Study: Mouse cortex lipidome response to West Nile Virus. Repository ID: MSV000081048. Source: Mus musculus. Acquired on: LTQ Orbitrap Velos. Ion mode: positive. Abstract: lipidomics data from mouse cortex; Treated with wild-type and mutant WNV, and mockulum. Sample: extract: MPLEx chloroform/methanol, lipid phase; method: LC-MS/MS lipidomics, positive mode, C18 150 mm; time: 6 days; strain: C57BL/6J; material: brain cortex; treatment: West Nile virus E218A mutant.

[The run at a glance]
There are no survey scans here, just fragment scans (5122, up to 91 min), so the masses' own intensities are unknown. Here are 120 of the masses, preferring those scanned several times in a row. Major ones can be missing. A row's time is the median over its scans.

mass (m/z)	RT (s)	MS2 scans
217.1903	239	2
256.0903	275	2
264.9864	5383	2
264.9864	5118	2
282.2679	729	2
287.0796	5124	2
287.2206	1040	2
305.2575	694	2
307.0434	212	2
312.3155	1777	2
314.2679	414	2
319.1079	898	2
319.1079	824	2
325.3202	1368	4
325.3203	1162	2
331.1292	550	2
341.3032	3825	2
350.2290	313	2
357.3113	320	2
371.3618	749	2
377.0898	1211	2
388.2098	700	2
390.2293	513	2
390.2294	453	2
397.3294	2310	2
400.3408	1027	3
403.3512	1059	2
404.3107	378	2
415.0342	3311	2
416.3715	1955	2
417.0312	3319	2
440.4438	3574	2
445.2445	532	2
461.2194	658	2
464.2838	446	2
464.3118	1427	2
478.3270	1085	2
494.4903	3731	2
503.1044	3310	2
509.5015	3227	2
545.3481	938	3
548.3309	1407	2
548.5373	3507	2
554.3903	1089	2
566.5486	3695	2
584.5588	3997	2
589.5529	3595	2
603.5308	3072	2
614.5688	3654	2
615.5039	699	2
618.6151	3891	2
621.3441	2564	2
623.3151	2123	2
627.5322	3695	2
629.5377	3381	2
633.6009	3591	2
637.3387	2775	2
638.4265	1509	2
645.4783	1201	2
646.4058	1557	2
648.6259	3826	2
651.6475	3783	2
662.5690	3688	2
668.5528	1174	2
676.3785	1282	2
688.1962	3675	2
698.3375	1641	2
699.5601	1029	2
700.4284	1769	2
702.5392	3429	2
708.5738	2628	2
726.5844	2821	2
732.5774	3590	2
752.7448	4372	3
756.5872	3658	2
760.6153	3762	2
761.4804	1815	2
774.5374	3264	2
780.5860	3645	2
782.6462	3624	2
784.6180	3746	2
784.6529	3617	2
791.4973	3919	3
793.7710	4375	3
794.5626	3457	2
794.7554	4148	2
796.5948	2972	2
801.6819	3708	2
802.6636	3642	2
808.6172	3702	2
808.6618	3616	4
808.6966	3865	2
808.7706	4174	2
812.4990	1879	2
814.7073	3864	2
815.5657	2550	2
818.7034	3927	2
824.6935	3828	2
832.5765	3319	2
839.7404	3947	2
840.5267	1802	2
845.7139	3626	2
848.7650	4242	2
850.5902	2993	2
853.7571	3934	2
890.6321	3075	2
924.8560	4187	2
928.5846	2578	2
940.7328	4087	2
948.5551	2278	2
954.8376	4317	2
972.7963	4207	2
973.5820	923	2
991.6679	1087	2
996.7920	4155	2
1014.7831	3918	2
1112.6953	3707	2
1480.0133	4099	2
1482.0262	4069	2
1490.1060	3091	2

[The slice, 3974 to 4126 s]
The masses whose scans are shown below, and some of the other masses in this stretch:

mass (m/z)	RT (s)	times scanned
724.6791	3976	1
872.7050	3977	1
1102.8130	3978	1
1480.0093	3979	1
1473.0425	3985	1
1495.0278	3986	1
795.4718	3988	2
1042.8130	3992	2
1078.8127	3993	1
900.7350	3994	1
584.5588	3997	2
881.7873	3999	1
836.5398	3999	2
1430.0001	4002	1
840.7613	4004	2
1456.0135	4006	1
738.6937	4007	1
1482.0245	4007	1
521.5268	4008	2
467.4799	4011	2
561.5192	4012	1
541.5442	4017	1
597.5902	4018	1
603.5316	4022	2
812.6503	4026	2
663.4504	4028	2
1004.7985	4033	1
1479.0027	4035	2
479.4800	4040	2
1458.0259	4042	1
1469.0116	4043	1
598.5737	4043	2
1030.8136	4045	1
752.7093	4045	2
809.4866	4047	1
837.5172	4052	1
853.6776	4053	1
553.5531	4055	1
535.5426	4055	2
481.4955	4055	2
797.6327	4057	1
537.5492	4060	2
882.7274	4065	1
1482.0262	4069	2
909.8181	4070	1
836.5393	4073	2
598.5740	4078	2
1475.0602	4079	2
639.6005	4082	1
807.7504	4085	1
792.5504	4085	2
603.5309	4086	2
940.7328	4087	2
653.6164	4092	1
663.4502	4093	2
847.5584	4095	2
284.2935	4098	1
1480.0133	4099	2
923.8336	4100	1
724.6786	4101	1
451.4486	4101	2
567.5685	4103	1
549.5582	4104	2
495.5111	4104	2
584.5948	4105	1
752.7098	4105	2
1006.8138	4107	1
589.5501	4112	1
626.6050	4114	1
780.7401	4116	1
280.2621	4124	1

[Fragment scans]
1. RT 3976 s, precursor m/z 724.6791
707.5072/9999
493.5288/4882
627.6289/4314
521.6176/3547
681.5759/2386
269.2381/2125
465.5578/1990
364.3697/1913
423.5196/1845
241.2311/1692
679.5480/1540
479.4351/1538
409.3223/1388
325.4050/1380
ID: Best ion formula, uncertain: C45H90NO5+.

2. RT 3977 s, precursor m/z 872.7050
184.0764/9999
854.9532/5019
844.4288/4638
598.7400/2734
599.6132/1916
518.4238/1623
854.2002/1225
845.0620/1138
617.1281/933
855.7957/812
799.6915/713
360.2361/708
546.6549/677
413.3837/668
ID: Fragments: 799.6915 C48H96O6P+, 599.6132 C42H79O+. Best ion formula, uncertain: C50H99NO8P+.

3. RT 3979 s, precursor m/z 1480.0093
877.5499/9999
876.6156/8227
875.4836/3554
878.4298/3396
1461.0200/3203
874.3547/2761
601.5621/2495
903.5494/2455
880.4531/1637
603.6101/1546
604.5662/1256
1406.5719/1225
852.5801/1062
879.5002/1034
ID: Best ion formula, uncertain: C81H148NaO17P2+. The selected precursor is its M+2 isotope peak.

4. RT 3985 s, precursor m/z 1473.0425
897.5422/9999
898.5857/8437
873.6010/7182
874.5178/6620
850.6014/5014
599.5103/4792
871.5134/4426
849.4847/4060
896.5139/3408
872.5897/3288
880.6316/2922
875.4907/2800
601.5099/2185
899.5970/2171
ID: Best ion formula, uncertain: C81H152NO17P2+. Another ion of the same compound would help confirm this. Some main peaks are unassigned, so the spectrum may be mixed.

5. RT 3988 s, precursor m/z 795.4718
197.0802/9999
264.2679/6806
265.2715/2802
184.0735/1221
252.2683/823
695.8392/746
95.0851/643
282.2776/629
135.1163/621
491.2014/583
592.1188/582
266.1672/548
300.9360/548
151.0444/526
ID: By mass alone: 135.1163 C10H15+, 95.0851 C7H11+. No confident formula. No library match.

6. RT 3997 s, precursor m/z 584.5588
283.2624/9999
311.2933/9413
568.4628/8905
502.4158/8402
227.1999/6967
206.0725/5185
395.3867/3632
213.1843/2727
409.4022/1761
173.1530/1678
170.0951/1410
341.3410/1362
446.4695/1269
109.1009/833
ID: Peaks explained: 311.2933 C20H39O2+, 283.2624 C18H35O2+, 227.1999 C14H27O2+. Best ion formula, uncertain: C36H74NO4+.

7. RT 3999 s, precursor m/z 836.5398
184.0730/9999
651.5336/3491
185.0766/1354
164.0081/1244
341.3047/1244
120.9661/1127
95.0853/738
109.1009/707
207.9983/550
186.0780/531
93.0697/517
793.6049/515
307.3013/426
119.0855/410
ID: Assigned ions: 341.3047 C21H41O3+, 109.1009 C8H13+, 95.0853 C7H11+. Lipid: PS 40:6 (C46H78NO10P, [M+H]+).

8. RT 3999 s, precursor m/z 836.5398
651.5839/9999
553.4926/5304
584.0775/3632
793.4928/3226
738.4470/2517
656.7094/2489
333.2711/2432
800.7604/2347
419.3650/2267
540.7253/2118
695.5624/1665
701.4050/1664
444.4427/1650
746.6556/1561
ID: Assigned product ions: 738.4470 C43H65NO7P+, 695.5624 C45H75O5+. Best ion formula, uncertain: C46H79NO10P+.

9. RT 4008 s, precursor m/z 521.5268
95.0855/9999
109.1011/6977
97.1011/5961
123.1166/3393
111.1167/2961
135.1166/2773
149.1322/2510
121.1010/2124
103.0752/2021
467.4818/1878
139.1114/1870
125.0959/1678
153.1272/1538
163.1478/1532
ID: Reads as inorganic or metal-containing ion. This scan alone may not settle the call.

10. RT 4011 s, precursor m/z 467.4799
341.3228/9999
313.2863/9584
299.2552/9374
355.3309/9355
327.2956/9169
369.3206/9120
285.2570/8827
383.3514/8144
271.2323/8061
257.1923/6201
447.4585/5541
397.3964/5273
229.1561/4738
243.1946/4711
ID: Best ion formula, uncertain: C31H63O2+. This scan alone may not settle the call. Some main peaks are unassigned, so the spectrum may be mixed.

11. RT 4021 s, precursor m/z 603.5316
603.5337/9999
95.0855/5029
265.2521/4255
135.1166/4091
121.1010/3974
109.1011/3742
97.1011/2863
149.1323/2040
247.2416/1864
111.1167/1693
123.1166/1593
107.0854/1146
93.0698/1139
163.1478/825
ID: Fragments: 265.2521 C18H33O+, 135.1166 C10H15+, 121.1010 C9H13+, 95.0855 C7H11+. C39H71O4+; most likely C39H72O5 as [M+H-H2O]+. No structure assigned. Class: Glycerolipids.

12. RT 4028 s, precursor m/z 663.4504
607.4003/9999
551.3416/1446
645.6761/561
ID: Composition C42H64O4P+; not identified further. This scan alone may not settle the call.

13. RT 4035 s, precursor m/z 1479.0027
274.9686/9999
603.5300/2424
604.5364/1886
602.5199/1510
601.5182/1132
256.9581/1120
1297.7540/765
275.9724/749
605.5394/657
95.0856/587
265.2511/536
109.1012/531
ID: By mass alone: 109.1012 C8H13+, 95.0856 C7H11+. No confident formula. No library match.

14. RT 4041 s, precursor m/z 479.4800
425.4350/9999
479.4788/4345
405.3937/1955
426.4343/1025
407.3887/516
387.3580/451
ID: Fragment formulas: 425.4350 C28H57O2+, 407.3887 C27H51O2+. Best ion formula, uncertain: C32H63O2+.
Candidates for C32H62O2 [M+H]+, with the chance of each: 12-methyltridecyl (Z)-octadec-9-enoate, CCCCCCCCC=CCCCCCCCC(=O)OCCCCCCCCCCCC(C)C: 0.05; tetradecyl octadec-10-enoate, CCCCCCCC=CCCCCCCCCC(=O)OCCCCCCCCCCCCCC: 0.04; 11-methyltridecyl (Z)-octadec-9-enoate, CCCCCCCCC=CCCCCCCCC(=O)OCCCCCCCCCCC(C)CC: 0.03; none of these: 0.88

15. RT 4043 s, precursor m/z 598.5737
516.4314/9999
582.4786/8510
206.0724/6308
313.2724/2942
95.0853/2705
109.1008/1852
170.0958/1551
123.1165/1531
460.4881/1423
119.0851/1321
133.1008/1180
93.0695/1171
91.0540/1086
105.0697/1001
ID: Assigned ions: 313.2724 C19H37O3+, 109.1008 C8H13+, 95.0853 C7H11+. Best ion formula, uncertain: C37H76NO4+.

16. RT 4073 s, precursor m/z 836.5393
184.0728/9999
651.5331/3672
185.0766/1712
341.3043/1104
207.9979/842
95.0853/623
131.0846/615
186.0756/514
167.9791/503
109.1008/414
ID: [M+H]+ of PS 40:6, C46H78NO10P (rule-based lipid annotation).

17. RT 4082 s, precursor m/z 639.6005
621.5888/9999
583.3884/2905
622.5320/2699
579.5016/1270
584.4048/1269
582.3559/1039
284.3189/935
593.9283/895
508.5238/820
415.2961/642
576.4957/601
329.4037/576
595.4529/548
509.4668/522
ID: Assigned product ions: 621.5888 C39H77N2O3+, 509.4668 C31H61N2O3+. Best ion formula, uncertain: C39H79N2O4+.
Candidates for C39H78N2O4 [M+H]+, with the chance of each: N,N'-dihexadecyl-N,N'-bis(2-hydroxyethyl)propanediamide, CCCCCCCCCCCCCCCCN(CCO)C(=O)CC(=O)N(CCO)CCCCCCCCCCCCCCCC: 0.14; none of these: 0.86

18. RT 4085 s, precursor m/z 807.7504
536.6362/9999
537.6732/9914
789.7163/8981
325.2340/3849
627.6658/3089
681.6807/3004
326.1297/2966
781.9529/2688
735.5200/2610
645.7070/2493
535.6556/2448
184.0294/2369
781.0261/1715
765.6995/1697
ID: Best ion formula, uncertain: C50H99N2O5+. Another ion of the same compound would help confirm this.

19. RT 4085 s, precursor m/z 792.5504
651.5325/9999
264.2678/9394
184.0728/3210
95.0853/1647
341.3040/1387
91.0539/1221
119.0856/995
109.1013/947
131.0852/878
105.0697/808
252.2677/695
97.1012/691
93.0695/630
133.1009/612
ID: Fragments: 341.3040 C21H41O3+, 264.2678 C18H34N+, 184.0728 C5H15NO4P+, 95.0853 C7H11+. Composition C45H79NO8P+; not identified further. Class: Glycerophospholipids.

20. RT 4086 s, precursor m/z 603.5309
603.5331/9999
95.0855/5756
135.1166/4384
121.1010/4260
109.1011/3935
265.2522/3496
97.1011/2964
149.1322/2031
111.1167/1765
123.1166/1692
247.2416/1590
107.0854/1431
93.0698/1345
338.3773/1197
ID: Fragment formulas: 135.1166 C10H15+, 121.1010 C9H13+, 95.0855 C7H11+. C39H71O4+; most likely C39H72O5 as [M+H-H2O]+. No structure assigned.

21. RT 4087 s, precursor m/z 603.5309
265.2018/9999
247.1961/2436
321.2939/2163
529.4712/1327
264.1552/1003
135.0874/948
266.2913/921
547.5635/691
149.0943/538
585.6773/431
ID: Composition C39H71O4+; not identified further. This scan alone may not settle the call.

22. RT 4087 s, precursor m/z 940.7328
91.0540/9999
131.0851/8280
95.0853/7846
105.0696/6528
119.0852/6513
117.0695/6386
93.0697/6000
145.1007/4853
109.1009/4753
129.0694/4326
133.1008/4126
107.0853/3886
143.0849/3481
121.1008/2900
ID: Fragments: 131.0851 C10H11+, 105.0696 C8H9+, 95.0853 C7H11+, 91.0540 C7H7+. C61H98NO6+; most likely C61H94O6 as [M+NH4]+. No structure assigned. Class: Glycerolipids.

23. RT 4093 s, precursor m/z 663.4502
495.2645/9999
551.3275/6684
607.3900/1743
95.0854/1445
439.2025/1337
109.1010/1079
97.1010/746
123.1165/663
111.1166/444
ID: Assigned ions: 551.3275 C34H48O4P+, 495.2645 C30H40O4P+. C42H63O4P, seen as [M+H]+. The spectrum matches Tris(2,4-di-tert-butylphenyl)phosphate, c1(C(C)(C)C)cc(C(C)(C)C)ccc1OP(=O)(Oc1ccc(C(C)(C)C)cc1C(C)(C)C)Oc1ccc(C(C)(C)C)cc1C(C)(C)C (MSI level 2).

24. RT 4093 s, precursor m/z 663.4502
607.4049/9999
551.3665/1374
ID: Composition C42H64O4P+; not identified further. This scan alone may not settle the call.

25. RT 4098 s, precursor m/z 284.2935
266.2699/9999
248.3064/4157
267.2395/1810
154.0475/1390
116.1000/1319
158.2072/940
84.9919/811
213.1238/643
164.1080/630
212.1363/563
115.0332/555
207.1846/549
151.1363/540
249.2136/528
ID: Best ion formula, uncertain: C18H38NO+.

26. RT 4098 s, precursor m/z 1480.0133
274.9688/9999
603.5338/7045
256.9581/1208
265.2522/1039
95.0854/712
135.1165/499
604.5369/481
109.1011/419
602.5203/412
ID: Assigned ions: 274.9688 C3H10NaO9P2+, 265.2522 C18H33O+, 256.9581 C3H8NaO8P2+, 135.1165 C10H15+, 109.1011 C8H13+, 95.0854 C7H11+. C81H150NaO17P2+; most likely C81H150O17P2 as [M+Na]+. No structure assigned. Class: Glycerophospholipids.

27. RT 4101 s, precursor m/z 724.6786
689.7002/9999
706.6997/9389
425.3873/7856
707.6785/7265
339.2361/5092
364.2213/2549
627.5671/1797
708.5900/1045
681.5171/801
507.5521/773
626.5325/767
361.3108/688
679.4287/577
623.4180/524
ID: Best ion formula, uncertain: C45H90NO5+. Some main peaks are unassigned, so the spectrum may be mixed.

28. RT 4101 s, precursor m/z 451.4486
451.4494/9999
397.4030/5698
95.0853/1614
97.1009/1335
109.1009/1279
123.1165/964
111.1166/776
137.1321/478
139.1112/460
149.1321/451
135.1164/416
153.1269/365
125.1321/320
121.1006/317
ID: Assigned ions: 397.4030 C26H53O2+, 97.1009 C7H13+, 95.0853 C7H11+. Formula only (level 4): ion C30H59O2+; adduct uncertain.

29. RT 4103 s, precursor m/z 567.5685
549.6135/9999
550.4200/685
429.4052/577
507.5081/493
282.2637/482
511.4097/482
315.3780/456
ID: Best ion formula, uncertain: C37H75O3+. This scan alone may not settle the call.

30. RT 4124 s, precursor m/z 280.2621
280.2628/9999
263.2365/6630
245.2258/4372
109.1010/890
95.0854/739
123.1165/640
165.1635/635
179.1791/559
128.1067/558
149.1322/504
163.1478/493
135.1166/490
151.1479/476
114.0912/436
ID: Composition C18H34NO+; not identified further.

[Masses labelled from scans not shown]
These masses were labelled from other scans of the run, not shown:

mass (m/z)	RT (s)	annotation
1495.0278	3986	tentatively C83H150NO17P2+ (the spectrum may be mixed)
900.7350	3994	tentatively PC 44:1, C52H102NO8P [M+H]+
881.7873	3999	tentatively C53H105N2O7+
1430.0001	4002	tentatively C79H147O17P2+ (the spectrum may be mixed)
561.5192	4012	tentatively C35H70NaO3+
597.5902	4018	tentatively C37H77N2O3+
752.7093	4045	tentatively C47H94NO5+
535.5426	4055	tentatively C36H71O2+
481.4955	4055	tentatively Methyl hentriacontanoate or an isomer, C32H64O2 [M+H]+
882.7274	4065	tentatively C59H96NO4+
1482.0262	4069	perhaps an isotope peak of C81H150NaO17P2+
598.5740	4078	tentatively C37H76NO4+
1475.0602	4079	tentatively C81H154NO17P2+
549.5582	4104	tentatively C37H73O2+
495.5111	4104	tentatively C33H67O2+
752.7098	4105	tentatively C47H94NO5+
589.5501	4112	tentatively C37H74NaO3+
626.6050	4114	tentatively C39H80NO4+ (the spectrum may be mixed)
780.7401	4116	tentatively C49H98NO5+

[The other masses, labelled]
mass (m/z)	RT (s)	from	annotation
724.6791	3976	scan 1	tentatively C45H90NO5+
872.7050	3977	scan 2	tentatively C50H99NO8P+
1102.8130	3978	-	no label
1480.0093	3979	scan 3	perhaps an isotope peak of C81H148NaO17P2+
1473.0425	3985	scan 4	tentatively C81H152NO17P2+ (the spectrum may be mixed)
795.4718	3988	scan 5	no label
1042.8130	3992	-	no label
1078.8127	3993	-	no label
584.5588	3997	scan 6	tentatively C36H74NO4+
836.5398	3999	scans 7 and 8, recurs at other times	PS 40:6, C46H78NO10P [M+H]+ (perhaps background, or a peak's tail)
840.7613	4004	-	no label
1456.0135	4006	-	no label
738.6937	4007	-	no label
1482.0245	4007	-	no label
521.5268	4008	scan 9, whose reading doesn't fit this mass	no label
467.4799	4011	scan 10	tentatively C31H63O2+ (the spectrum may be mixed)
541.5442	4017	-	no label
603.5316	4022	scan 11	probably C39H72O5 [M+H-H2O]+
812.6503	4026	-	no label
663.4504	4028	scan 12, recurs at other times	probably C42H64O4P+ (perhaps background, or a peak's tail)
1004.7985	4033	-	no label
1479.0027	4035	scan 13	no label
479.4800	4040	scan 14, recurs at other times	tentatively C32H63O2+ (perhaps background, or a peak's tail)
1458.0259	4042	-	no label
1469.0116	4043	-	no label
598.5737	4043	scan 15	tentatively C37H76NO4+
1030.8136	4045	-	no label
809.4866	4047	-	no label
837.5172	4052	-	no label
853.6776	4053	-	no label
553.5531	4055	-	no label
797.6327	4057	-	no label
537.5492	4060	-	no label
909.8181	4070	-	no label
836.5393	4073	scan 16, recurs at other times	PS 40:6, C46H78NO10P [M+H]+ (perhaps background, or a peak's tail)
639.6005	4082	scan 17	tentatively C39H79N2O4+
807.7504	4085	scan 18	tentatively C50H99N2O5+
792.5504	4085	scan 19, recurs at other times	C45H79NO8P+ (perhaps background, or a peak's tail)
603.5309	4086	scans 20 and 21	probably C39H72O5 [M+H-H2O]+
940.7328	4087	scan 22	probably C61H94O6 [M+NH4]+
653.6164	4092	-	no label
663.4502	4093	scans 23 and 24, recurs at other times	putatively Tris(2,4-di-tert-butylphenyl)phosphate, C42H63O4P [M+H]+, usually a lab contaminant (perhaps background, or a peak's tail)
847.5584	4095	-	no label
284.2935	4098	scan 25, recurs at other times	tentatively C18H38NO+ (perhaps background, or a peak's tail)
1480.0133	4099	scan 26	probably C81H150O17P2 [M+Na]+
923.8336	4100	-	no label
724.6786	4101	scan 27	tentatively C45H90NO5+ (the spectrum may be mixed)
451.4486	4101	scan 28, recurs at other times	C30H59O2+ (perhaps background, or a peak's tail)
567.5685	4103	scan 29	tentatively C37H75O3+
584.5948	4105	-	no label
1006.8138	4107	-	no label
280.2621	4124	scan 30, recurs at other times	C18H34NO+ (perhaps background, or a peak's tail)